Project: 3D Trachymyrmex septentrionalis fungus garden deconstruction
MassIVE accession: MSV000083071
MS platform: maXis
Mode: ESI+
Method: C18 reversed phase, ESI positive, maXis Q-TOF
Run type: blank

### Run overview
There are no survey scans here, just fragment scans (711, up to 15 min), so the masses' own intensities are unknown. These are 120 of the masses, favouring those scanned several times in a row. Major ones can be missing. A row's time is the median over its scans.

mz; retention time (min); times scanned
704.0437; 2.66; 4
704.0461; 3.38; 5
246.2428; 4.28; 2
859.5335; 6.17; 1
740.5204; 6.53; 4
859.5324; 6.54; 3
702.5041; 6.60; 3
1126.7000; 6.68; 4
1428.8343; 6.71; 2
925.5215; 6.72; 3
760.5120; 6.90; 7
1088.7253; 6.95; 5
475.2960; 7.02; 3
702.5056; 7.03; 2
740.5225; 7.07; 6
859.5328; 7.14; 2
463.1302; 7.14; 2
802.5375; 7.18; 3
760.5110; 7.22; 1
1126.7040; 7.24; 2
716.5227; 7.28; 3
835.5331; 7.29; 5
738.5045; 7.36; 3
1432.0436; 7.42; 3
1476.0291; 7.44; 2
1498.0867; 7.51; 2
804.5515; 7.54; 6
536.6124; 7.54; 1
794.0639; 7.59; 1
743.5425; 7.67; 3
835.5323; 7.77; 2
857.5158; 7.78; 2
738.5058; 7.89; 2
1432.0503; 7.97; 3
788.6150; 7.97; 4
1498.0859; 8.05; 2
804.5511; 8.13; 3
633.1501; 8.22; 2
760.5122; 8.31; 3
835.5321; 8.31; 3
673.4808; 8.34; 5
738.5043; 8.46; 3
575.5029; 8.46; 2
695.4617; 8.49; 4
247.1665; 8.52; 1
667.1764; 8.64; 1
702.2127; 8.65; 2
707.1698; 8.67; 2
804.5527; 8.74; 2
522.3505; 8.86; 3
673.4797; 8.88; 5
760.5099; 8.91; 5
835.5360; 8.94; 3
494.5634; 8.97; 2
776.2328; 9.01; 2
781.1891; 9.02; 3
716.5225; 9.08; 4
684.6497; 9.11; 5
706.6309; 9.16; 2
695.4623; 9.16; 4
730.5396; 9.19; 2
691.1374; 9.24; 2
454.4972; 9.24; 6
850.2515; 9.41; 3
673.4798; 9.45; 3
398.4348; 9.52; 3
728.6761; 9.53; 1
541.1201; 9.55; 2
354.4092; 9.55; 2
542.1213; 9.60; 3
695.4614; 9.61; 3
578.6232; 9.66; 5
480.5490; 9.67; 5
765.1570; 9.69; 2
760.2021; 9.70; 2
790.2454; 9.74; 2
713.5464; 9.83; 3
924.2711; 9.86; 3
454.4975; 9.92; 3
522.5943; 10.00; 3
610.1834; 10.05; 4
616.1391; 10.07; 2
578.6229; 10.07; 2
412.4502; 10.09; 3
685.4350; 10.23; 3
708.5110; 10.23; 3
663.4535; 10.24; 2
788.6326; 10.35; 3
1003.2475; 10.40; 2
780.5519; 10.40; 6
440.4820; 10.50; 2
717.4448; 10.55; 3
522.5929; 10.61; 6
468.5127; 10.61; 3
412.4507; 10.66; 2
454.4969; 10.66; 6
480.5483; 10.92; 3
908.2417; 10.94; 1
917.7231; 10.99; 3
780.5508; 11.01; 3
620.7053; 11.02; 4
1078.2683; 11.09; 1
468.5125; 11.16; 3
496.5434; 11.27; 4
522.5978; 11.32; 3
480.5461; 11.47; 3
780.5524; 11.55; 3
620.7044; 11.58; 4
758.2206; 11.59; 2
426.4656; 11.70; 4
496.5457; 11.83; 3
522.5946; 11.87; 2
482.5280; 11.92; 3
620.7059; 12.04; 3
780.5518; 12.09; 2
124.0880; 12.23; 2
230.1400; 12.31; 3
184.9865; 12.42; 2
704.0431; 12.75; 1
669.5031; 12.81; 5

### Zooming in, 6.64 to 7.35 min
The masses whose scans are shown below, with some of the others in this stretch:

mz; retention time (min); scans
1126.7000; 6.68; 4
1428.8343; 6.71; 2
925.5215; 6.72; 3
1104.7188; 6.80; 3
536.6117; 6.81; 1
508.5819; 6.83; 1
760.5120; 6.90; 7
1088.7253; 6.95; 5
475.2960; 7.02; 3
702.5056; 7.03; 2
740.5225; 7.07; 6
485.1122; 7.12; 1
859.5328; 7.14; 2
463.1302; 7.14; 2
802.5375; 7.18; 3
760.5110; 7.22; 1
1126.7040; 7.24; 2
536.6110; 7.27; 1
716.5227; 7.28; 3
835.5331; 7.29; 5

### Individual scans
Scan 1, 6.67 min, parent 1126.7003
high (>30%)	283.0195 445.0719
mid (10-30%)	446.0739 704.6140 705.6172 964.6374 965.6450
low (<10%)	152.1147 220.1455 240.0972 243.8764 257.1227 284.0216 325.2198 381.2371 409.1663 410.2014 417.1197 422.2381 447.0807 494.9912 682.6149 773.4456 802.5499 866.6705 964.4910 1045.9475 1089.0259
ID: Ion formula probably C54H106NNaO19P+.

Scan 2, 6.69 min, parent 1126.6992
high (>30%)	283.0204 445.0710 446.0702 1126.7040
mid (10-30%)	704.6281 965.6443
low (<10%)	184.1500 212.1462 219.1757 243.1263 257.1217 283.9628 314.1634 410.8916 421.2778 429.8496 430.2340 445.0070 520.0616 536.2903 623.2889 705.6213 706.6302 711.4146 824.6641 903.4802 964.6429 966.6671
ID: Ion formula probably C54H106NNaO19P+.
Chance of each structure for C54H106NO19P [M+Na]+: MIPC-D (C24), CCCCCCCCCCCCCCCCCCCCCC(O)C(O)C(=O)NC(COP(=O)(O)OC1C(O)C(O)C(O)C(O)C1OC1OC(CO)C(O)C(O)C1O)C(O)C(O)CCCCCCCCCCCCCC, p=0.11 | other, p=0.89
Peaks: 219.1757 C15H23O+ | 1126.7040 C54H106NNaO19P+ precursor

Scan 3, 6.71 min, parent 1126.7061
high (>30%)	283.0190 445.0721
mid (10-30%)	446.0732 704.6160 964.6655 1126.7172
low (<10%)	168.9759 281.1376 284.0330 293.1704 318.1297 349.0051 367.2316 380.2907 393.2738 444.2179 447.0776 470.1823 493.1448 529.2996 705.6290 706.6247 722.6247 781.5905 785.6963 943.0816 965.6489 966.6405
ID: Ion formula probably C54H106NNaO19P+. This scan alone may not settle the call.

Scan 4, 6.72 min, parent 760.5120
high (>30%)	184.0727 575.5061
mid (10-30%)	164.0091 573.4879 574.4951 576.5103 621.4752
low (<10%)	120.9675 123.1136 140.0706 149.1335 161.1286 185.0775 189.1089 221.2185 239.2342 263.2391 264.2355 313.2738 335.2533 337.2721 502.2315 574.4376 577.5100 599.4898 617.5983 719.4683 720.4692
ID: Lipid: PS 34:2 (C40H74NO10P, [M+H]+).
Peaks: 149.1335 C11H17+ | 263.2391 C18H31O+ | 313.2738 C19H37O3+ | 573.4879 C37H65O4+ | 574.4951 C33H69NO4P+ | 575.5061 C37H67O4+ | 576.5103 C33H71NO4P+ | 599.4898 C35H67O7+ | 621.4752 C37H65O7+

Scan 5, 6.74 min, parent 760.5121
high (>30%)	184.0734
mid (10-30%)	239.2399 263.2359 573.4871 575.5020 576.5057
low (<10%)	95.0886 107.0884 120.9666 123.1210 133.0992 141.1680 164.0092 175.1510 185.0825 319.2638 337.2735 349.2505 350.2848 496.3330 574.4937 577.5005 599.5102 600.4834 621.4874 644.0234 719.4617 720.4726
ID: C40H75NO10P+; most likely C40H74NO10P as [M+H]+. No structure assigned. Likely class: Glycerophospholipids.
Peaks: 184.0734 C5H15NO4P+ | 185.0825 C9H13O4+ | 573.4871 C37H65O4+ | 575.5020 C37H67O4+ | 621.4874 C34H70O7P+

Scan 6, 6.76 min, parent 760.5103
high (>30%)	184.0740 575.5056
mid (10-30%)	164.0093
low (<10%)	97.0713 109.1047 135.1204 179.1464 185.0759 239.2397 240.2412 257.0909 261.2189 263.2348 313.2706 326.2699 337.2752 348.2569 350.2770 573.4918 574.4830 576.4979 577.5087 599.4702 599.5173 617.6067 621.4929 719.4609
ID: Level 3: PS 34:2 | C40H74NO10P | [M+H]+.
Peaks: 337.2752 C21H37O3+ | 573.4918 C37H65O4+ | 574.4830 C36H64NO4+ | 575.5056 C37H67O4+

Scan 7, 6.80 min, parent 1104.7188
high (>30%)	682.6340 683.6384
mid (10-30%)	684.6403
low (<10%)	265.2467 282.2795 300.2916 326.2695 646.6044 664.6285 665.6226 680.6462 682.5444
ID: Tentatively MIPC-D (C24), CCCCCCCCCCCCCCCCCCCCCC(O)C(O)C(=O)NC(COP(=O)(O)OC1C(O)C(O)C(O)C(O)C1OC1OC(CO)C(O)C(O)C1O)C(O)C(O)CCCCCCCCCCCCCC or a related isomer (C54H106NO19P, [M+H]+).
Chance of each structure for C54H106NO19P [M+H]+: MIPC-D (C24), CCCCCCCCCCCCCCCCCCCCCC(O)C(O)C(=O)NC(COP(=O)(O)OC1C(O)C(O)C(O)C(O)C1OC1OC(CO)C(O)C(O)C1O)C(O)C(O)CCCCCCCCCCCCCC, p=0.17 | other, p=0.83
Peaks: 664.6285 C42H82NO4+ | 682.6340 C42H84NO5+

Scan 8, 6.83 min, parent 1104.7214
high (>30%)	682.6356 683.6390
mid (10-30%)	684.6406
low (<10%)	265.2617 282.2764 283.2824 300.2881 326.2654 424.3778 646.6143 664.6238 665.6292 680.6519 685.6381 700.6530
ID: Tentatively MIPC-D (C24), CCCCCCCCCCCCCCCCCCCCCC(O)C(O)C(=O)NC(COP(=O)(O)OC1C(O)C(O)C(O)C(O)C1OC1OC(CO)C(O)C(O)C1O)C(O)C(O)CCCCCCCCCCCCCC or a related isomer (C54H106NO19P, [M+H]+).
Chance of each structure for C54H106NO19P [M+H]+: MIPC-D (C24), CCCCCCCCCCCCCCCCCCCCCC(O)C(O)C(=O)NC(COP(=O)(O)OC1C(O)C(O)C(O)C(O)C1OC1OC(CO)C(O)C(O)C1O)C(O)C(O)CCCCCCCCCCCCCC, p=0.17 | other, p=0.83
Peaks: 664.6238 C42H82NO4+ | 682.6356 C42H84NO5+

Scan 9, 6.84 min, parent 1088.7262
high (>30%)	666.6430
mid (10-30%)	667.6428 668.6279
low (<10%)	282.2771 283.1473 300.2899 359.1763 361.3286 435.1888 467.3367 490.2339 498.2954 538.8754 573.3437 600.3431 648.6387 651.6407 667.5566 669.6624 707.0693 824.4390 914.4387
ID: Ion formula probably C54H107NO18P+.
Chance of each structure for C54H106NO18P [M+H]+: MIPC t18:0/24:0, CCCCCCCCCCCCCCCCCCCCCCC(O)C(=O)NC(COP(=O)(O)OC1C(O)C(O)C(O)C(O)C1OC1OC(CO)C(O)C(O)C1O)C(O)C(O)CCCCCCCCCCCCCC, p=0.46 | other, p=0.54
Peaks: 300.2899 C18H38NO2+ | 359.1763 C21H28O3P+ | 467.3367 C27H47O6+ | 666.6430 C42H84NO4+ | 667.5566 C40H75O7+ | 824.4390 C35H71NO18P+

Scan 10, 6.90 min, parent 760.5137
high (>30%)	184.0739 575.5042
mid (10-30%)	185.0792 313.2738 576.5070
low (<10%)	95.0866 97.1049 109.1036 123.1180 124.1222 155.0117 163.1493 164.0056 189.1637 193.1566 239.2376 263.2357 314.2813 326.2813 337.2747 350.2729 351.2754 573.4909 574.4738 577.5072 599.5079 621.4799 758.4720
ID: Fragments are those of a phosphatidylserine. Mass fits PS 34:2, C40H74NO10P, as [M+H]+.
Peaks: 123.1180 C9H15+ | 163.1493 C12H19+ | 239.2376 C16H31O+ | 313.2738 C19H37O3+ | 337.2747 C21H37O3+ | 351.2754 C18H39O6+ | 575.5042 C37H67O4+

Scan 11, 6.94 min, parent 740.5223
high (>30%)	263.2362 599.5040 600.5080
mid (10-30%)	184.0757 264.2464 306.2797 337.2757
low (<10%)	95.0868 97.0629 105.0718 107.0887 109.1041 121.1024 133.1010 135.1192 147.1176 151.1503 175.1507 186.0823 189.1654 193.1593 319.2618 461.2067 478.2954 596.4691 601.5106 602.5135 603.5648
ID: The ion is C41H75NO8P+. Likely class: Glycerophospholipids.
Peaks: 95.0868 C7H11+ | 121.1024 C9H13+ | 133.1010 C10H13+ | 147.1176 C11H15+ | 184.0757 C12H10NO+ | 189.1654 C14H21+ | 193.1593 C13H21O+ | 263.2362 C18H31O+ | 306.2797 C20H36NO+ | 337.2757 C21H37O3+ | 478.2954 C23H45NO7P+ | 599.5040 C39H67O4+

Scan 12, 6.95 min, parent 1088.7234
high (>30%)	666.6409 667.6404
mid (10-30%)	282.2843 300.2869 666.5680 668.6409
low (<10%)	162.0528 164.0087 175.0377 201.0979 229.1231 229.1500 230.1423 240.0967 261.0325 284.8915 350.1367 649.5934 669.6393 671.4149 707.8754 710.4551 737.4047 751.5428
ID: Ion formula probably C54H107NO18P+. Likely class: Sphingolipids.
Chance of each structure for C54H106NO18P [M+H]+: MIPC t18:0/24:0, CCCCCCCCCCCCCCCCCCCCCCC(O)C(=O)NC(COP(=O)(O)OC1C(O)C(O)C(O)C(O)C1OC1OC(CO)C(O)C(O)C1O)C(O)C(O)CCCCCCCCCCCCCC, p=0.15 | other, p=0.85
Peaks: 175.0377 C3H12O6P+ | 229.1231 C15H17O2+ | 261.0325 C13H10O4P+ | 350.1367 C14H25NO7P+ | 649.5934 C38H82O5P+ | 666.5680 C40H76NO6+ | 666.6409 C42H84NO4+ | 669.6393 C42H85O5+ | 671.4149 C32H64O12P+

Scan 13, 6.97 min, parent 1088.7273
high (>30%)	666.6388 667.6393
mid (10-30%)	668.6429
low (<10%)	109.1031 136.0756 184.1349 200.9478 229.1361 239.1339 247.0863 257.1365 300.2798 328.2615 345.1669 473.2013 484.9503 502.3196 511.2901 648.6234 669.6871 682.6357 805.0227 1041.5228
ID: Ion formula probably C54H107NO18P+. Likely class: Sphingolipids.
Chance of each structure for C54H106NO18P [M+H]+: MIPC t18:0/24:0, CCCCCCCCCCCCCCCCCCCCCCC(O)C(=O)NC(COP(=O)(O)OC1C(O)C(O)C(O)C(O)C1OC1OC(CO)C(O)C(O)C1O)C(O)C(O)CCCCCCCCCCCCCC, p=0.15 | other, p=0.85
Peaks: 136.0756 C8H10NO+ | 184.1349 C10H18NO2+ | 502.3196 C29H44NO6+ | 511.2901 C27H43O9+ | 666.6388 C42H84NO4+ | 682.6357 C42H84NO5+

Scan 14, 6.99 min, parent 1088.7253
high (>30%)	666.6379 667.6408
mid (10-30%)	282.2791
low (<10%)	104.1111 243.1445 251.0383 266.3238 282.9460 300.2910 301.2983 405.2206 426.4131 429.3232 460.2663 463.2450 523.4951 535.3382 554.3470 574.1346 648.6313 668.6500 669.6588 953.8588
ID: Ion formula probably C54H107NO18P+. Likely class: Sphingolipids.
Chance of each structure for C54H106NO18P [M+H]+: MIPC t18:0/24:0, CCCCCCCCCCCCCCCCCCCCCCC(O)C(=O)NC(COP(=O)(O)OC1C(O)C(O)C(O)C(O)C1OC1OC(CO)C(O)C(O)C1O)C(O)C(O)CCCCCCCCCCCCCC, p=0.15 | other, p=0.85
Peaks: 282.2791 C18H36NO+ | 300.2910 C18H38NO2+ | 426.4131 C30H52N+ | 429.3232 C24H45O6+ | 648.6313 C42H82NO3+ | 669.6588 C46H85O2+

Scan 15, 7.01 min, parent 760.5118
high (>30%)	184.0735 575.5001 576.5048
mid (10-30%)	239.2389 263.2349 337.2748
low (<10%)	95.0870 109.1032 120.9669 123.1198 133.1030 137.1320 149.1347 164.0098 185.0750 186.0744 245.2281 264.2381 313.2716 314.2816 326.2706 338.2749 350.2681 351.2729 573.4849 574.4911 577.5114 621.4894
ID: Level 3: PS 34:2 | C40H74NO10P | [M+H]+.
Peaks: 137.1320 C10H17+ | 239.2389 C16H31O+ | 337.2748 C21H37O3+

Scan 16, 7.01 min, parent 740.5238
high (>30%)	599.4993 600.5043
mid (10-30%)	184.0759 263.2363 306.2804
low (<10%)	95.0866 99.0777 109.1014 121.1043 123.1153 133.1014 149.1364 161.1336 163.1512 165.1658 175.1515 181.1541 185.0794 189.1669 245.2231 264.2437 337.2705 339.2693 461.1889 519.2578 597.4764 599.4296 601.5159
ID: The ion is C41H75NO8P+. Likely class: Glycerophospholipids.
Peaks: 95.0866 C7H11+ | 133.1014 C10H13+ | 161.1336 C12H17+ | 184.0759 C12H10NO+ | 263.2363 C18H31O+ | 306.2804 C20H36NO+

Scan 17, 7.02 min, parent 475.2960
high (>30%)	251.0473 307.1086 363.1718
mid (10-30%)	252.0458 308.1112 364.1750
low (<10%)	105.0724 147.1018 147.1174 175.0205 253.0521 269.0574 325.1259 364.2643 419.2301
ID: C28H44O4P+; most likely C28H43O4P as [M+H]+. No structure assigned. Likely class: Organic phosphoric acids and derivatives.
Peaks: 251.0473 C12H12O4P+ | 307.1086 C16H20O4P+ | 363.1718 C20H28O4P+

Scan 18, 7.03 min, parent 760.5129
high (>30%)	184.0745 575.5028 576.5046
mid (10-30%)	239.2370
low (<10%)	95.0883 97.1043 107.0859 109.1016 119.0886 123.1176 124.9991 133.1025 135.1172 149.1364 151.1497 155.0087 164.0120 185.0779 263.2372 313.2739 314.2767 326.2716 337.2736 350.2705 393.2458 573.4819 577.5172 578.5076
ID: phosphatidylserine; PS 34:2; C40H74NO10P; [M+H]+.
Peaks: 109.1016 C8H13+ | 123.1176 C9H15+ | 239.2370 C16H31O+ | 263.2372 C18H31O+ | 313.2739 C19H37O3+ | 326.2716 C19H36NO3+ | 337.2736 C21H37O3+ | 350.2705 C21H36NO3+ | 575.5028 C37H67O4+ | 577.5172 C37H69O4+

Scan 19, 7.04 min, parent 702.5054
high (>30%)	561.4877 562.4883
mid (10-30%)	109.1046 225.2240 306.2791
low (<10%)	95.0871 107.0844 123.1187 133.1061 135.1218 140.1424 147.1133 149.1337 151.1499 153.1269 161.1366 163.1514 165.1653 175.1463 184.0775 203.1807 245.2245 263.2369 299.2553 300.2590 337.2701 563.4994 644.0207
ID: The ion is C38H73NO8P+. Likely class: Glycerophospholipids.
Peaks: 165.1653 C12H21+ | 184.0775 C12H10NO+ | 263.2369 C18H31O+ | 306.2791 C20H36NO+ | 561.4877 C36H65O4+

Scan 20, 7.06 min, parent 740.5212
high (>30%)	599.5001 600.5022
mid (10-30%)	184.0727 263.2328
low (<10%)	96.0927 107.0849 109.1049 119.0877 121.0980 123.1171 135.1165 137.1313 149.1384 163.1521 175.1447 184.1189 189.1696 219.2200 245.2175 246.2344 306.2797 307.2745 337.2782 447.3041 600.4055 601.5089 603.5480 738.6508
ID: The ion is C41H75NO8P+. Likely class: Glycerophospholipids.
Peaks: 107.0849 C8H11+ | 184.0727 C5H15NO4P+ | 306.2797 C20H36NO+

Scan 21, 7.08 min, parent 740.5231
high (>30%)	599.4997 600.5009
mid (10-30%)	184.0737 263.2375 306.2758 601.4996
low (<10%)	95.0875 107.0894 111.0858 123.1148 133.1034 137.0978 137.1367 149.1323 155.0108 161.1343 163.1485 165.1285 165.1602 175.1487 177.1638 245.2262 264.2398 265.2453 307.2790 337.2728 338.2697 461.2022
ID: The ion is C41H75NO8P+. Likely class: Glycerophospholipids.
Peaks: 149.1323 C11H17+ | 163.1485 C12H19+ | 177.1638 C13H21+ | 184.0737 C5H15NO4P+ | 245.2262 C18H29+ | 263.2375 C18H31O+ | 337.2728 C21H37O3+ | 338.2697 C20H36NO3+ | 601.4996 C35H70O5P+

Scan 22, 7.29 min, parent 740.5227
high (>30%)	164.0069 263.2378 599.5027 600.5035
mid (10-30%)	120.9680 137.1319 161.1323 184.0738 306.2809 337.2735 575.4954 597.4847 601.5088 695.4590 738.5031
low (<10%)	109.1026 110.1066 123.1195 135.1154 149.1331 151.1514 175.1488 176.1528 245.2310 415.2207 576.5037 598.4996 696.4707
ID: The ion is C41H75NO8P+. Likely class: Glycerophospholipids.
Peaks: 109.1026 C8H13+ | 120.9680 C2H2O4P+ | 137.1319 C10H17+ | 149.1331 C11H17+ | 161.1323 C12H17+ | 175.1488 C13H19+ | 184.0738 C5H15NO4P+ | 263.2378 C18H31O+ | 306.2809 C20H36NO+ | 337.2735 C21H37O3+ | 576.5037 C36H66NO4+ | 598.4996 C35H69NO4P+ | 599.5027 C39H67O4+

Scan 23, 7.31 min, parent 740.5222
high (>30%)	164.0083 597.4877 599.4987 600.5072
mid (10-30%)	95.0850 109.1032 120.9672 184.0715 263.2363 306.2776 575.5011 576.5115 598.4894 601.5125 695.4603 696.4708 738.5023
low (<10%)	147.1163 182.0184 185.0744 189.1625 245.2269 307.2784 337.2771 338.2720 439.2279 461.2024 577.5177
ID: Ion formula probably C41H75NO8P+. Likely class: Glycerophospholipids.
Peaks: 95.0850 C7H11+ | 147.1163 C11H15+ | 245.2269 C18H29+ | 263.2363 C18H31O+ | 338.2720 C20H36NO3+ | 439.2279 C23H36O6P+ | 576.5115 C33H71NO4P+ | 577.5177 C37H69O4+ | 696.4708 C39H69O8P+•

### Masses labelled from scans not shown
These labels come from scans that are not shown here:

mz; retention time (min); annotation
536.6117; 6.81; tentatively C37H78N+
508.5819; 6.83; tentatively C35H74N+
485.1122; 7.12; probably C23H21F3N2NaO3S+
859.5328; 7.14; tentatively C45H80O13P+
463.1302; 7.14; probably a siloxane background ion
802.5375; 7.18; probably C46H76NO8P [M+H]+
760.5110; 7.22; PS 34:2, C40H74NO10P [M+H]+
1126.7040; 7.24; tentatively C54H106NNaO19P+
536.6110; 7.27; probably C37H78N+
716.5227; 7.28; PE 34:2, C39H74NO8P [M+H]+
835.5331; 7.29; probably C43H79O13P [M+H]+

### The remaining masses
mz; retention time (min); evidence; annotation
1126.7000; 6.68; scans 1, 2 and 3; tentatively C54H106NNaO19P+
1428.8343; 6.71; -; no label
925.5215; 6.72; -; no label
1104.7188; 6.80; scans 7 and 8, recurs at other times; tentatively MIPC-D (C24) or an isomer, C54H106NO19P [M+H]+ (perhaps background, or a peak's tail)
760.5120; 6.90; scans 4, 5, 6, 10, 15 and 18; PS 34:2, C40H74NO10P [M+H]+
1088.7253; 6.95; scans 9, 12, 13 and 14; tentatively C54H107NO18P+
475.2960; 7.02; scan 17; probably C28H43O4P [M+H]+
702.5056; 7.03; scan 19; C38H73NO8P+
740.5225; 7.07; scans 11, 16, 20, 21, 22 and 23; C41H75NO8P+